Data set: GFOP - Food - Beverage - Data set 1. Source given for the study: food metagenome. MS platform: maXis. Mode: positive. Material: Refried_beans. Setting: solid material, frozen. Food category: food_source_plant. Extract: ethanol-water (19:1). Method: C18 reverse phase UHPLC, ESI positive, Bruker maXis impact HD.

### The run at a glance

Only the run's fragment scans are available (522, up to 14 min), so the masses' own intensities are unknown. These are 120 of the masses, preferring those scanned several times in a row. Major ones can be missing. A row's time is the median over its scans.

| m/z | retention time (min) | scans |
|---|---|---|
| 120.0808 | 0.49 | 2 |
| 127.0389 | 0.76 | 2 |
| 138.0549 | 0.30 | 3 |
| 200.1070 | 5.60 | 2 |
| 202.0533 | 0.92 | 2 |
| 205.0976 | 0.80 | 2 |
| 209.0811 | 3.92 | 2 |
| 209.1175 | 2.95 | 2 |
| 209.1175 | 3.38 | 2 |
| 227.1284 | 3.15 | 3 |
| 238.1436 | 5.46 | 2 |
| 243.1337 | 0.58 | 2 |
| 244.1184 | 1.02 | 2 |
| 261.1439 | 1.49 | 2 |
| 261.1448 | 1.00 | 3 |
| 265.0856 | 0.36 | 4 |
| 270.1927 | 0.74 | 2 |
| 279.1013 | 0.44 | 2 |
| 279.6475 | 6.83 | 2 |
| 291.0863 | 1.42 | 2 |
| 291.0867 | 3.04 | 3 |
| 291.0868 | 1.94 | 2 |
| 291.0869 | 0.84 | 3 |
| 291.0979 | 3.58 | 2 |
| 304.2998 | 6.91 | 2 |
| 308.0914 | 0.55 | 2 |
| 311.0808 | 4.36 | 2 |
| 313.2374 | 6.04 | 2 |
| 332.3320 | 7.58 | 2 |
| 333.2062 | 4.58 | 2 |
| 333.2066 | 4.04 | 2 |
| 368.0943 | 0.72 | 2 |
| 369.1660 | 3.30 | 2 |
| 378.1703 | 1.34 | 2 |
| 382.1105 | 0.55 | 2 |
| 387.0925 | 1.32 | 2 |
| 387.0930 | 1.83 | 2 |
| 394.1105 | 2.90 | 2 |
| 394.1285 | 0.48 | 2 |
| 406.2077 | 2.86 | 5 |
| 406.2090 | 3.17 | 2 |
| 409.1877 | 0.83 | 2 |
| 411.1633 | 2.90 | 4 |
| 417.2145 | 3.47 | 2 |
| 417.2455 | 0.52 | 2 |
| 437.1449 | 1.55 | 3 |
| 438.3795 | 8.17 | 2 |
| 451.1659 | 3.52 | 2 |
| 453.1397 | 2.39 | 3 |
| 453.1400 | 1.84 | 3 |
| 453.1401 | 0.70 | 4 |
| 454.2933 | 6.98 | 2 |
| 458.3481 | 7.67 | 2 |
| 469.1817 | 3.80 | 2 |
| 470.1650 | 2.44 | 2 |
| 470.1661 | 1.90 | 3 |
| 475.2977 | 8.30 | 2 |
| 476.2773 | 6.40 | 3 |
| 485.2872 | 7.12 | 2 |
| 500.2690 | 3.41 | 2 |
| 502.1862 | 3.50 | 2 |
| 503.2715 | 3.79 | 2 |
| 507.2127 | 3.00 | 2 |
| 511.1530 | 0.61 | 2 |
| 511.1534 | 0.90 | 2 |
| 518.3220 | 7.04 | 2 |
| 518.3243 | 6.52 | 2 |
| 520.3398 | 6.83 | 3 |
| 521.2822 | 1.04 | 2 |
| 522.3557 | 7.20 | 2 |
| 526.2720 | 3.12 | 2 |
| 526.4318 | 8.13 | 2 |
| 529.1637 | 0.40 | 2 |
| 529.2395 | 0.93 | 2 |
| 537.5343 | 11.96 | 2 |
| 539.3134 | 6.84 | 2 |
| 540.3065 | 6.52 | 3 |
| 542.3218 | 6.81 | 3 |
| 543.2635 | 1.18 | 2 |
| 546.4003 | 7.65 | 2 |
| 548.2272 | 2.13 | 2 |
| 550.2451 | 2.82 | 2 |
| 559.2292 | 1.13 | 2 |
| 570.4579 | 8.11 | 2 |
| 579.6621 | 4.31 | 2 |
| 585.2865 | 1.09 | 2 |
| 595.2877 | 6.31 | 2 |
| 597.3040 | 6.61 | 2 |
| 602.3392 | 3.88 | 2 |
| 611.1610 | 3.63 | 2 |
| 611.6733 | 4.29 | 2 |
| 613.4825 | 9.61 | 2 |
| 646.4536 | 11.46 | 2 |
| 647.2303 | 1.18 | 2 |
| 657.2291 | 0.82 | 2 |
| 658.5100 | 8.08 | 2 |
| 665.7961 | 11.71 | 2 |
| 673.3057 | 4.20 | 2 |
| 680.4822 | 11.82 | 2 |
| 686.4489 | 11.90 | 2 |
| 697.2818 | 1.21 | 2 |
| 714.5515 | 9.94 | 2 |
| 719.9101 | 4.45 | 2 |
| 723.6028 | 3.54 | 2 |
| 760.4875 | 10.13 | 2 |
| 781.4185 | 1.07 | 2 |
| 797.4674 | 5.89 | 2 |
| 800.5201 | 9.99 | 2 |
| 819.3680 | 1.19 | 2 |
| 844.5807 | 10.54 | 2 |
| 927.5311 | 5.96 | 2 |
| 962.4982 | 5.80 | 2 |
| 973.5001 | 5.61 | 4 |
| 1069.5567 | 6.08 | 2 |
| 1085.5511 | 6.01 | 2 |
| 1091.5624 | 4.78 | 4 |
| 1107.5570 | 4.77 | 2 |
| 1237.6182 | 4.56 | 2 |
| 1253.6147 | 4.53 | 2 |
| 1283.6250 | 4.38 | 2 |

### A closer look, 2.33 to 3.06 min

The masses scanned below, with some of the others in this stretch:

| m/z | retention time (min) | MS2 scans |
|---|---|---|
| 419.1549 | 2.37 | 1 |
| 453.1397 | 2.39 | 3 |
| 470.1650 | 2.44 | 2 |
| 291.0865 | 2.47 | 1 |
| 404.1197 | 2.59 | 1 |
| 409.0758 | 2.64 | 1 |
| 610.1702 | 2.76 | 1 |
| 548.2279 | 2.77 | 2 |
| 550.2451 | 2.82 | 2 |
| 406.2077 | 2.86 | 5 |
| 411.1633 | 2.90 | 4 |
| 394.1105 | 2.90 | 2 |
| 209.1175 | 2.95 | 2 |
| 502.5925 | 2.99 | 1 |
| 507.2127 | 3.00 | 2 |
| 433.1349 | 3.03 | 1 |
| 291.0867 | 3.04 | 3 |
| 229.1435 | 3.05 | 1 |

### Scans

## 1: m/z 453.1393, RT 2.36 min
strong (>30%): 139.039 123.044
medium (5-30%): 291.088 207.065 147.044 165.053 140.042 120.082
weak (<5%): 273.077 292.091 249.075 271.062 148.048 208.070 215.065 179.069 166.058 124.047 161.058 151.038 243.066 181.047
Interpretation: Tentatively Catechin 7-O-glucopyranoside, OCC1OC(Oc2cc(O)c3c(c2)OC(c2ccc(O)c(O)c2)C(O)C3)C(O)C(O)C1O or a related isomer (C21H24O11, [M+H]+). Class: Flavonoids.
Structure candidates for C21H24O11 [M+H]+, most likely first: Catechin 7-O-glucopyranoside, OCC1OC(Oc2cc(O)c3c(c2)OC(c2ccc(O)c(O)c2)C(O)C3)C(O)C(O)C1O (0.31); Catechin-5-O-glucoside, OCC1OC(Oc2cc(O)cc3c2CC(O)C(c2ccc(O)c(O)c2)O3)C(O)C(O)C1O (0.17); Catechin 4'-O-glucopyranoside, OCC1OC(Oc2ccc(C3Oc4cc(O)cc(O)c4CC3O)cc2O)C(O)C(O)C1O (0.07); Catechin 3'-glucoside, OCC1OC(Oc2cc(C3Oc4cc(O)cc(O)c4CC3O)ccc2O)C(O)C(O)C1O (0.05); none of these (0.40)
Peak assignments: 123.044 = C7H7O2+; 139.039 = C7H7O3+; 147.044 = C9H7O2+; 207.065 = C11H11O4+; 291.088 = C15H15O6+

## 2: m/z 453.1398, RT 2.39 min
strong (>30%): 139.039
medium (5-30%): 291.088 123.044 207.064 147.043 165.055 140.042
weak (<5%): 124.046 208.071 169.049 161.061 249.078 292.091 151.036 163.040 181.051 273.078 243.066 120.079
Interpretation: Tentatively Catechin 7-O-glucopyranoside, OCC1OC(Oc2cc(O)c3c(c2)OC(c2ccc(O)c(O)c2)C(O)C3)C(O)C(O)C1O or a related isomer (C21H24O11, [M+H]+). Class: Flavonoids.
Structure candidates for C21H24O11 [M+H]+, most likely first: Catechin 7-O-glucopyranoside, OCC1OC(Oc2cc(O)c3c(c2)OC(c2ccc(O)c(O)c2)C(O)C3)C(O)C(O)C1O (0.31); Catechin-5-O-glucoside, OCC1OC(Oc2cc(O)cc3c2CC(O)C(c2ccc(O)c(O)c2)O3)C(O)C(O)C1O (0.17); Catechin 4'-O-glucopyranoside, OCC1OC(Oc2ccc(C3Oc4cc(O)cc(O)c4CC3O)cc2O)C(O)C(O)C1O (0.07); Catechin 3'-glucoside, OCC1OC(Oc2cc(C3Oc4cc(O)cc(O)c4CC3O)ccc2O)C(O)C(O)C1O (0.05); none of these (0.40)
Peak assignments: 123.044 = C7H7O2+; 139.039 = C7H7O3+; 147.043 = C9H7O2+; 165.055 = C9H9O3+; 207.064 = C11H11O4+

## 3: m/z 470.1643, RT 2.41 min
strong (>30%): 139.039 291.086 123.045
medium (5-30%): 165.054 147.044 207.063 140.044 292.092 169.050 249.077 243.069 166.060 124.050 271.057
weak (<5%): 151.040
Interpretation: Elutes with scan 1, and the two masses fit one molecule, C21H24O11, as [M+H]+ there and [M+NH4]+ here. Tentatively Catechin 7-O-glucopyranoside, OCC1OC(Oc2cc(O)c3c(c2)OC(c2ccc(O)c(O)c2)C(O)C3)C(O)C(O)C1O or a related isomer (C21H24O11, [M+NH4]+). Class: Flavonoids.
Structure candidates for C21H24O11 [M+NH4]+, most likely first: Catechin 7-O-glucopyranoside, OCC1OC(Oc2cc(O)c3c(c2)OC(c2ccc(O)c(O)c2)C(O)C3)C(O)C(O)C1O (0.22); Catechin 3-O-glucose, OCC1OC(OC2Cc3c(O)cc(O)cc3OC2c2ccc(O)c(O)c2)C(O)C(O)C1O (0.11); Catechin-5-O-glucoside, OCC1OC(Oc2cc(O)cc3c2CC(O)C(c2ccc(O)c(O)c2)O3)C(O)C(O)C1O (0.10); Catechin 3'-glucoside, OCC1OC(Oc2cc(C3Oc4cc(O)cc(O)c4CC3O)ccc2O)C(O)C(O)C1O (0.04); Catechin 4'-O-glucopyranoside, OCC1OC(Oc2ccc(C3Oc4cc(O)cc(O)c4CC3O)cc2O)C(O)C(O)C1O (0.04); none of these (0.49)
Peak assignments: 123.045 = C7H7O2+; 139.039 = C7H7O3+; 147.044 = C9H7O2+; 165.054 = C9H9O3+; 169.050 = C8H9O4+; 249.077 = C13H13O5+; 291.086 = C15H15O6+

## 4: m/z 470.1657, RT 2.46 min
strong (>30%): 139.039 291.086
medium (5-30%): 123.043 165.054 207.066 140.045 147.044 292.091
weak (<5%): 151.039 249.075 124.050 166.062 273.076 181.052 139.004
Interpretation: Appears at about the same time as scan 1, and together they fit one molecule, C21H24O11, as [M+H]+ there and [M+NH4]+ here. Tentatively Catechin 7-O-glucopyranoside, OCC1OC(Oc2cc(O)c3c(c2)OC(c2ccc(O)c(O)c2)C(O)C3)C(O)C(O)C1O or a related isomer (C21H24O11, [M+NH4]+). Class: Flavonoids.
Structure candidates for C21H24O11 [M+NH4]+, most likely first: Catechin 7-O-glucopyranoside, OCC1OC(Oc2cc(O)c3c(c2)OC(c2ccc(O)c(O)c2)C(O)C3)C(O)C(O)C1O (0.22); Catechin 3-O-glucose, OCC1OC(OC2Cc3c(O)cc(O)cc3OC2c2ccc(O)c(O)c2)C(O)C(O)C1O (0.11); Catechin-5-O-glucoside, OCC1OC(Oc2cc(O)cc3c2CC(O)C(c2ccc(O)c(O)c2)O3)C(O)C(O)C1O (0.10); Catechin 3'-glucoside, OCC1OC(Oc2cc(C3Oc4cc(O)cc(O)c4CC3O)ccc2O)C(O)C(O)C1O (0.04); Catechin 4'-O-glucopyranoside, OCC1OC(Oc2ccc(C3Oc4cc(O)cc(O)c4CC3O)cc2O)C(O)C(O)C1O (0.04); none of these (0.49)
Peak assignments: 123.043 = C7H7O2+; 139.039 = C7H7O3+; 147.044 = C9H7O2+; 151.039 = C8H7O3+; 165.054 = C9H9O3+; 291.086 = C15H15O6+

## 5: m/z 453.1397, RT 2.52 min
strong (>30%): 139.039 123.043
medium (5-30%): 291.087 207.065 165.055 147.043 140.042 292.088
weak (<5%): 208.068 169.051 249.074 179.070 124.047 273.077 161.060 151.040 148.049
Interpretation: Tentatively Catechin 7-O-glucopyranoside, OCC1OC(Oc2cc(O)c3c(c2)OC(c2ccc(O)c(O)c2)C(O)C3)C(O)C(O)C1O or a related isomer (C21H24O11, [M+H]+). Class: Flavonoids.
Structure candidates for C21H24O11 [M+H]+, most likely first: Catechin 7-O-glucopyranoside, OCC1OC(Oc2cc(O)c3c(c2)OC(c2ccc(O)c(O)c2)C(O)C3)C(O)C(O)C1O (0.31); Catechin-5-O-glucoside, OCC1OC(Oc2cc(O)cc3c2CC(O)C(c2ccc(O)c(O)c2)O3)C(O)C(O)C1O (0.17); Catechin 4'-O-glucopyranoside, OCC1OC(Oc2ccc(C3Oc4cc(O)cc(O)c4CC3O)cc2O)C(O)C(O)C1O (0.07); Catechin 3'-glucoside, OCC1OC(Oc2cc(C3Oc4cc(O)cc(O)c4CC3O)ccc2O)C(O)C(O)C1O (0.05); none of these (0.40)
Peak assignments: 123.043 = C7H7O2+; 139.039 = C7H7O3+; 147.043 = C9H7O2+; 165.055 = C9H9O3+; 207.065 = C11H11O4+; 291.087 = C15H15O6+

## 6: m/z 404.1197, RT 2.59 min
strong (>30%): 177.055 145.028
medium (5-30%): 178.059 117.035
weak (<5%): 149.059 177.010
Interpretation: [M+NH4]+ of C16H18O11, probably O-Feruloylgalactaric acid, COc1cc(C=CC(=O)OC(C(=O)O)C(O)C(O)C(O)C(=O)O)ccc1O. Class: Organooxygen compounds.
Structure candidates for C16H18O11 [M+NH4]+, most likely first: O-Feruloylgalactaric acid, COc1cc(C=CC(=O)OC(C(=O)O)C(O)C(O)C(O)C(=O)O)ccc1O (0.82); none of these (0.18)
Peak assignments: 145.028 = C9H5O2+; 149.059 = C9H9O2+ from *C=Cc1ccc(O)c(OC)c1; 177.055 = C10H9O3+ feruloyl acylium

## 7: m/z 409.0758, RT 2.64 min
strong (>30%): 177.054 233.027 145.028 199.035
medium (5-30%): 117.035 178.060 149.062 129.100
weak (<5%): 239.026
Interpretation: Appears at about the same time as scan 6, and together they fit one molecule, C16H18O11, as [M+NH4]+ there and [M+Na]+ here. [M+Na]+ of C16H18O11, probably O-Feruloylgalactaric acid, COc1cc(C=CC(=O)OC(C(=O)O)C(O)C(O)C(O)C(=O)O)ccc1O. Class: Organooxygen compounds.
Structure candidates for C16H18O11 [M+Na]+, most likely first: O-Feruloylgalactaric acid, COc1cc(C=CC(=O)OC(C(=O)O)C(O)C(O)C(O)C(=O)O)ccc1O (0.85); none of these (0.15)
Peak assignments: 145.028 = C9H5O2+; 177.054 = C10H9O3+ feruloyl acylium; 233.027 = C6H10NaO8+

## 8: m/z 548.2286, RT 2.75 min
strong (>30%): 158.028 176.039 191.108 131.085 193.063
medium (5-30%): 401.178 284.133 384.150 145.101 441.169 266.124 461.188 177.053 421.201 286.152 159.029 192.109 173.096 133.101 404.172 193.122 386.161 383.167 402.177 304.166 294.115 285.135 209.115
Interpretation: Low-mass fragments fit 145.101 C11H13+, 133.101 C10H13+, 131.085 C10H11+.

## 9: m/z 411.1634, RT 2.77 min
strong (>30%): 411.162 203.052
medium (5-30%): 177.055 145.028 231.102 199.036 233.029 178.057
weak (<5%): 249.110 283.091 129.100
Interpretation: Ion formula probably C18H28NaO9+.
Peak assignments: 145.028 = C9H5O2+; 177.055 = C10H9O3+; 203.052 = C6H12NaO6+; 233.029 = C8H9O8+; 249.110 = C12H18NaO4+; 411.162 = C18H28NaO9+ (precursor)

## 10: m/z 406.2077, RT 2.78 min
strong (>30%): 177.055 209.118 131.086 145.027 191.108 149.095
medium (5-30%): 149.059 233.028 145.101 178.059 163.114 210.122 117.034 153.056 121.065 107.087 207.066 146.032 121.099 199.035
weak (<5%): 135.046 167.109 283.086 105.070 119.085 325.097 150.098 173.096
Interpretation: The ion is C18H32NO9+. A better scan would help confirm this.

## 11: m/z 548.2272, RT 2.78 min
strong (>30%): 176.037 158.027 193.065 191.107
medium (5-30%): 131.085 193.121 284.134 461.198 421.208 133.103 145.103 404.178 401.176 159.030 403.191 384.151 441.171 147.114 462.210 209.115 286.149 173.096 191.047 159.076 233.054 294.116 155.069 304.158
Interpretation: Low-mass fragments fit 159.076 C6H11N2O3+, 131.085 C10H11+.

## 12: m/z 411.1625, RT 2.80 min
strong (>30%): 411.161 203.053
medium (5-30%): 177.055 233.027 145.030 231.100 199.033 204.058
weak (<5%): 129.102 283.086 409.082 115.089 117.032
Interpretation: Ion formula probably C18H28NaO9+.
Peak assignments: 177.055 = C10H9O3+; 203.053 = C6H12NaO6+; 231.100 = C12H16NaO3+; 233.027 = C6H10NaO8+; 411.161 = C18H28NaO9+ (precursor)

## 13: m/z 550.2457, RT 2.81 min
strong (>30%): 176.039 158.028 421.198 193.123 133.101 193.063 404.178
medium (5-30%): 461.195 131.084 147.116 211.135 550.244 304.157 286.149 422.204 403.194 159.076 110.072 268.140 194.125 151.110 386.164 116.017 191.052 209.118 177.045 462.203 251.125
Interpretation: Low-mass fragments fit 159.076 C6H11N2O3+, 147.116 C11H15+, 133.101 C10H13+.

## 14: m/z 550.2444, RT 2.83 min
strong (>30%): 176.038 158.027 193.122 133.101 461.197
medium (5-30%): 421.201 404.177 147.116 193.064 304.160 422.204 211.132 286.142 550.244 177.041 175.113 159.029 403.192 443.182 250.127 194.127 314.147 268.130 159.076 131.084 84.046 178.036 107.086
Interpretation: Losses from the precursor: C5H7NO3 to 421.201. Low-mass fragments fit 159.076 C6H11N2O3+, 133.101 C10H13+, 107.086 C8H11+.

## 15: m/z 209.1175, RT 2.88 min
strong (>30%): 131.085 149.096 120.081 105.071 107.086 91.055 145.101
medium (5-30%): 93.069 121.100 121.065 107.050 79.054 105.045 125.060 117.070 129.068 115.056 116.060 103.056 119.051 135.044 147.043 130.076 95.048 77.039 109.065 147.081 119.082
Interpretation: Losses from the precursor: C2H4O2 to 149.096, CH2O2 + H2O to 145.101. Low-mass fragments fit 145.101 C11H13+, 131.085 C10H11+, 125.060 C7H9O2+, 121.065 C8H9O+, 117.070 C9H9+, 109.065 C7H9O+, 107.086 C8H11+, 107.050 C7H7O+, 105.071 C8H9+, 93.069 C7H9+, 79.054 C6H7+.

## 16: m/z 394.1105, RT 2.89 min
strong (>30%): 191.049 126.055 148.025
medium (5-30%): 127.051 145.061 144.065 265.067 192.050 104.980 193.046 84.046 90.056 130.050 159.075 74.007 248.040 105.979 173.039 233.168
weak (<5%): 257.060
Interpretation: Ion formula probably C14H24N3O6S2+.
Structure candidates for C14H23N3O6S2 [M+H]+, most likely first: C=CCSSCC(NC(=O)CCC(N)C(=O)O)C(=O)NC(C)C(=O)O (in silico) (0.13); none of these (0.87)
Peak assignments: 126.055 = C6H8NO2+; 127.051 = C5H7N2O2+; 130.050 = C5H8NO3+; 144.065 = C6H10NO3+; 145.061 = C5H9N2O3+; 265.067 = C9H17N2O3S2+

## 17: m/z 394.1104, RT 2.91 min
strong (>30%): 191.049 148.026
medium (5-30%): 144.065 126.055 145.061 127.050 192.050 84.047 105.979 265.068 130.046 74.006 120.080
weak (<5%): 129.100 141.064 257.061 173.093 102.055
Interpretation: Ion formula probably C14H24N3O6S2+.
Structure candidates for C14H23N3O6S2 [M+H]+, most likely first: C=CCSSCC(NC(=O)CCC(N)C(=O)O)C(=O)NC(C)C(=O)O (in silico) (0.13); none of these (0.87)
Peak assignments: 74.006 = C2H4NS+; 102.055 = C4H8NO2+; 105.979 = C2H4NS2+; 120.080 = C8H10N+; 126.055 = C6H8NO2+; 127.050 = C5H7N2O2+; 144.065 = C6H10NO3+; 145.061 = C5H9N2O3+; 148.026 = C5H10NS2+; 173.093 = C7H13N2O3+; 265.068 = C9H17N2O3S2+

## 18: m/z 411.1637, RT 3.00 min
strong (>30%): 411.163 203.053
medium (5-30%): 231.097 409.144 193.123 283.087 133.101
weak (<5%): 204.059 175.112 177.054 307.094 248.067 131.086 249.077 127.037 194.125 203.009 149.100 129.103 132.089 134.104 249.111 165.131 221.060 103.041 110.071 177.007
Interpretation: Ion C18H28NaO9+, likely [M+Na]+ of C18H28O9; structure open. A better scan would help confirm this.
Structure candidates for C18H28O9 [M+Na]+, most likely first: beta-Glucopyranosyl-11-hydroxyjasmonic acid, CC(C=CCC1C(=O)CCC1CC(=O)O)OC1OC(CO)C(O)C(O)C1O (0.08); CC=CC(CC1C(=O)CCC1CC(=O)O)OC1OC(CO)C(O)C(O)C1O (0.06); none of these (0.86)
Peak assignments: 127.037 = C4H8NaO3+; 131.086 = C10H11+; 133.101 = C10H13+; 175.112 = C12H15O+; 177.054 = C10H9O3+; 193.123 = C12H17O2+; 203.053 = C6H12NaO6+; 411.163 = C18H28NaO9+ (precursor)

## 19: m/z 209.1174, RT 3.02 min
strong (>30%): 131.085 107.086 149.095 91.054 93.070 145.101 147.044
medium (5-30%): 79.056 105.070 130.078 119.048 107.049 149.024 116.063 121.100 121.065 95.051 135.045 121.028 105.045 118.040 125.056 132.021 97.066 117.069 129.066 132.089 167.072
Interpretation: The ion is C12H17O3+.
Peak assignments: 91.054 = C7H7+; 93.070 = C7H9+; 97.066 = C6H9O+; 105.070 = C8H9+; 107.049 = C7H7O+; 107.086 = C8H11+; 116.063 = C9H8+•; 117.069 = C9H9+ loss of C3H8O3; 121.028 = C7H5O2+ loss of C5H12O; 121.065 = C8H9O+ loss of C4H8O2; 121.100 = C9H13+ loss of C3H4O3; 130.078 = C10H10+•; 131.085 = C10H11+ loss of C2H6O3; 135.045 = C8H7O2+ loss of C4H10O; 145.101 = C11H13+ loss of CH2O2 + H2O; 147.044 = C9H7O2+; 149.095 = C10H13O+ loss of C2H4O2

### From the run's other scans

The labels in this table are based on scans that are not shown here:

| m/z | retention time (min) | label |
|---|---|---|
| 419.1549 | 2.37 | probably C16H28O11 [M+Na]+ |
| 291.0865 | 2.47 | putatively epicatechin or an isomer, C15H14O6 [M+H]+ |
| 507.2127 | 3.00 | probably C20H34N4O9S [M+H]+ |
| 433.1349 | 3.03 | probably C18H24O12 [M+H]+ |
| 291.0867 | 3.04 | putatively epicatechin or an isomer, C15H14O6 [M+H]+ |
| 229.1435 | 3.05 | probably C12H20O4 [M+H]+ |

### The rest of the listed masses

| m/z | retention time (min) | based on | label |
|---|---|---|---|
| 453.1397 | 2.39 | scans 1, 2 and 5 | tentatively Catechin 7-O-glucopyranoside or an isomer, C21H24O11 [M+H]+ |
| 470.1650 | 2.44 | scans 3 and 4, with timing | probably [M+NH4]+ of the molecule that gives 453.1397 (tentatively Catechin 7-O-glucopyranoside or an isomer) |
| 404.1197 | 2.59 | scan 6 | likely O-Feruloylgalactaric acid, C16H18O11 [M+NH4]+ |
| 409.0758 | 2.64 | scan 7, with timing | probably [M+Na]+ of the molecule that gives 404.1197 (likely O-Feruloylgalactaric acid) |
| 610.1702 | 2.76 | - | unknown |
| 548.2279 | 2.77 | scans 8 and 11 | unknown |
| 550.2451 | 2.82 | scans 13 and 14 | unknown |
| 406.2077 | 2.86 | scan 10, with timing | probably [M+NH4]+ of the molecule that gives 411.1633 (C18H28O9) |
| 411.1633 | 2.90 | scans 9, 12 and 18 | probably C18H28O9 [M+Na]+ |
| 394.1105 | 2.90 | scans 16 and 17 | tentatively C14H24N3O6S2+ |
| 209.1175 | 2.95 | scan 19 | C12H17O3+ |
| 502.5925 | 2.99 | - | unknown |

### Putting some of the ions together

- At 2.39 min, 2 masses probably come from one molecule, tentatively Catechin 7-O-glucopyranoside or an isomer (C21H24O11): 453.1397 [M+H]+ and 470.1650 [M+NH4]+.
- At 2.59 min, 2 masses probably come from one molecule, likely O-Feruloylgalactaric acid (C16H18O11): 404.1197 [M+NH4]+ and 409.0758 [M+Na]+.
- At 2.90 min, 2 masses probably come from one molecule, C18H28O9: 411.1633 [M+Na]+ and 406.2077 [M+NH4]+.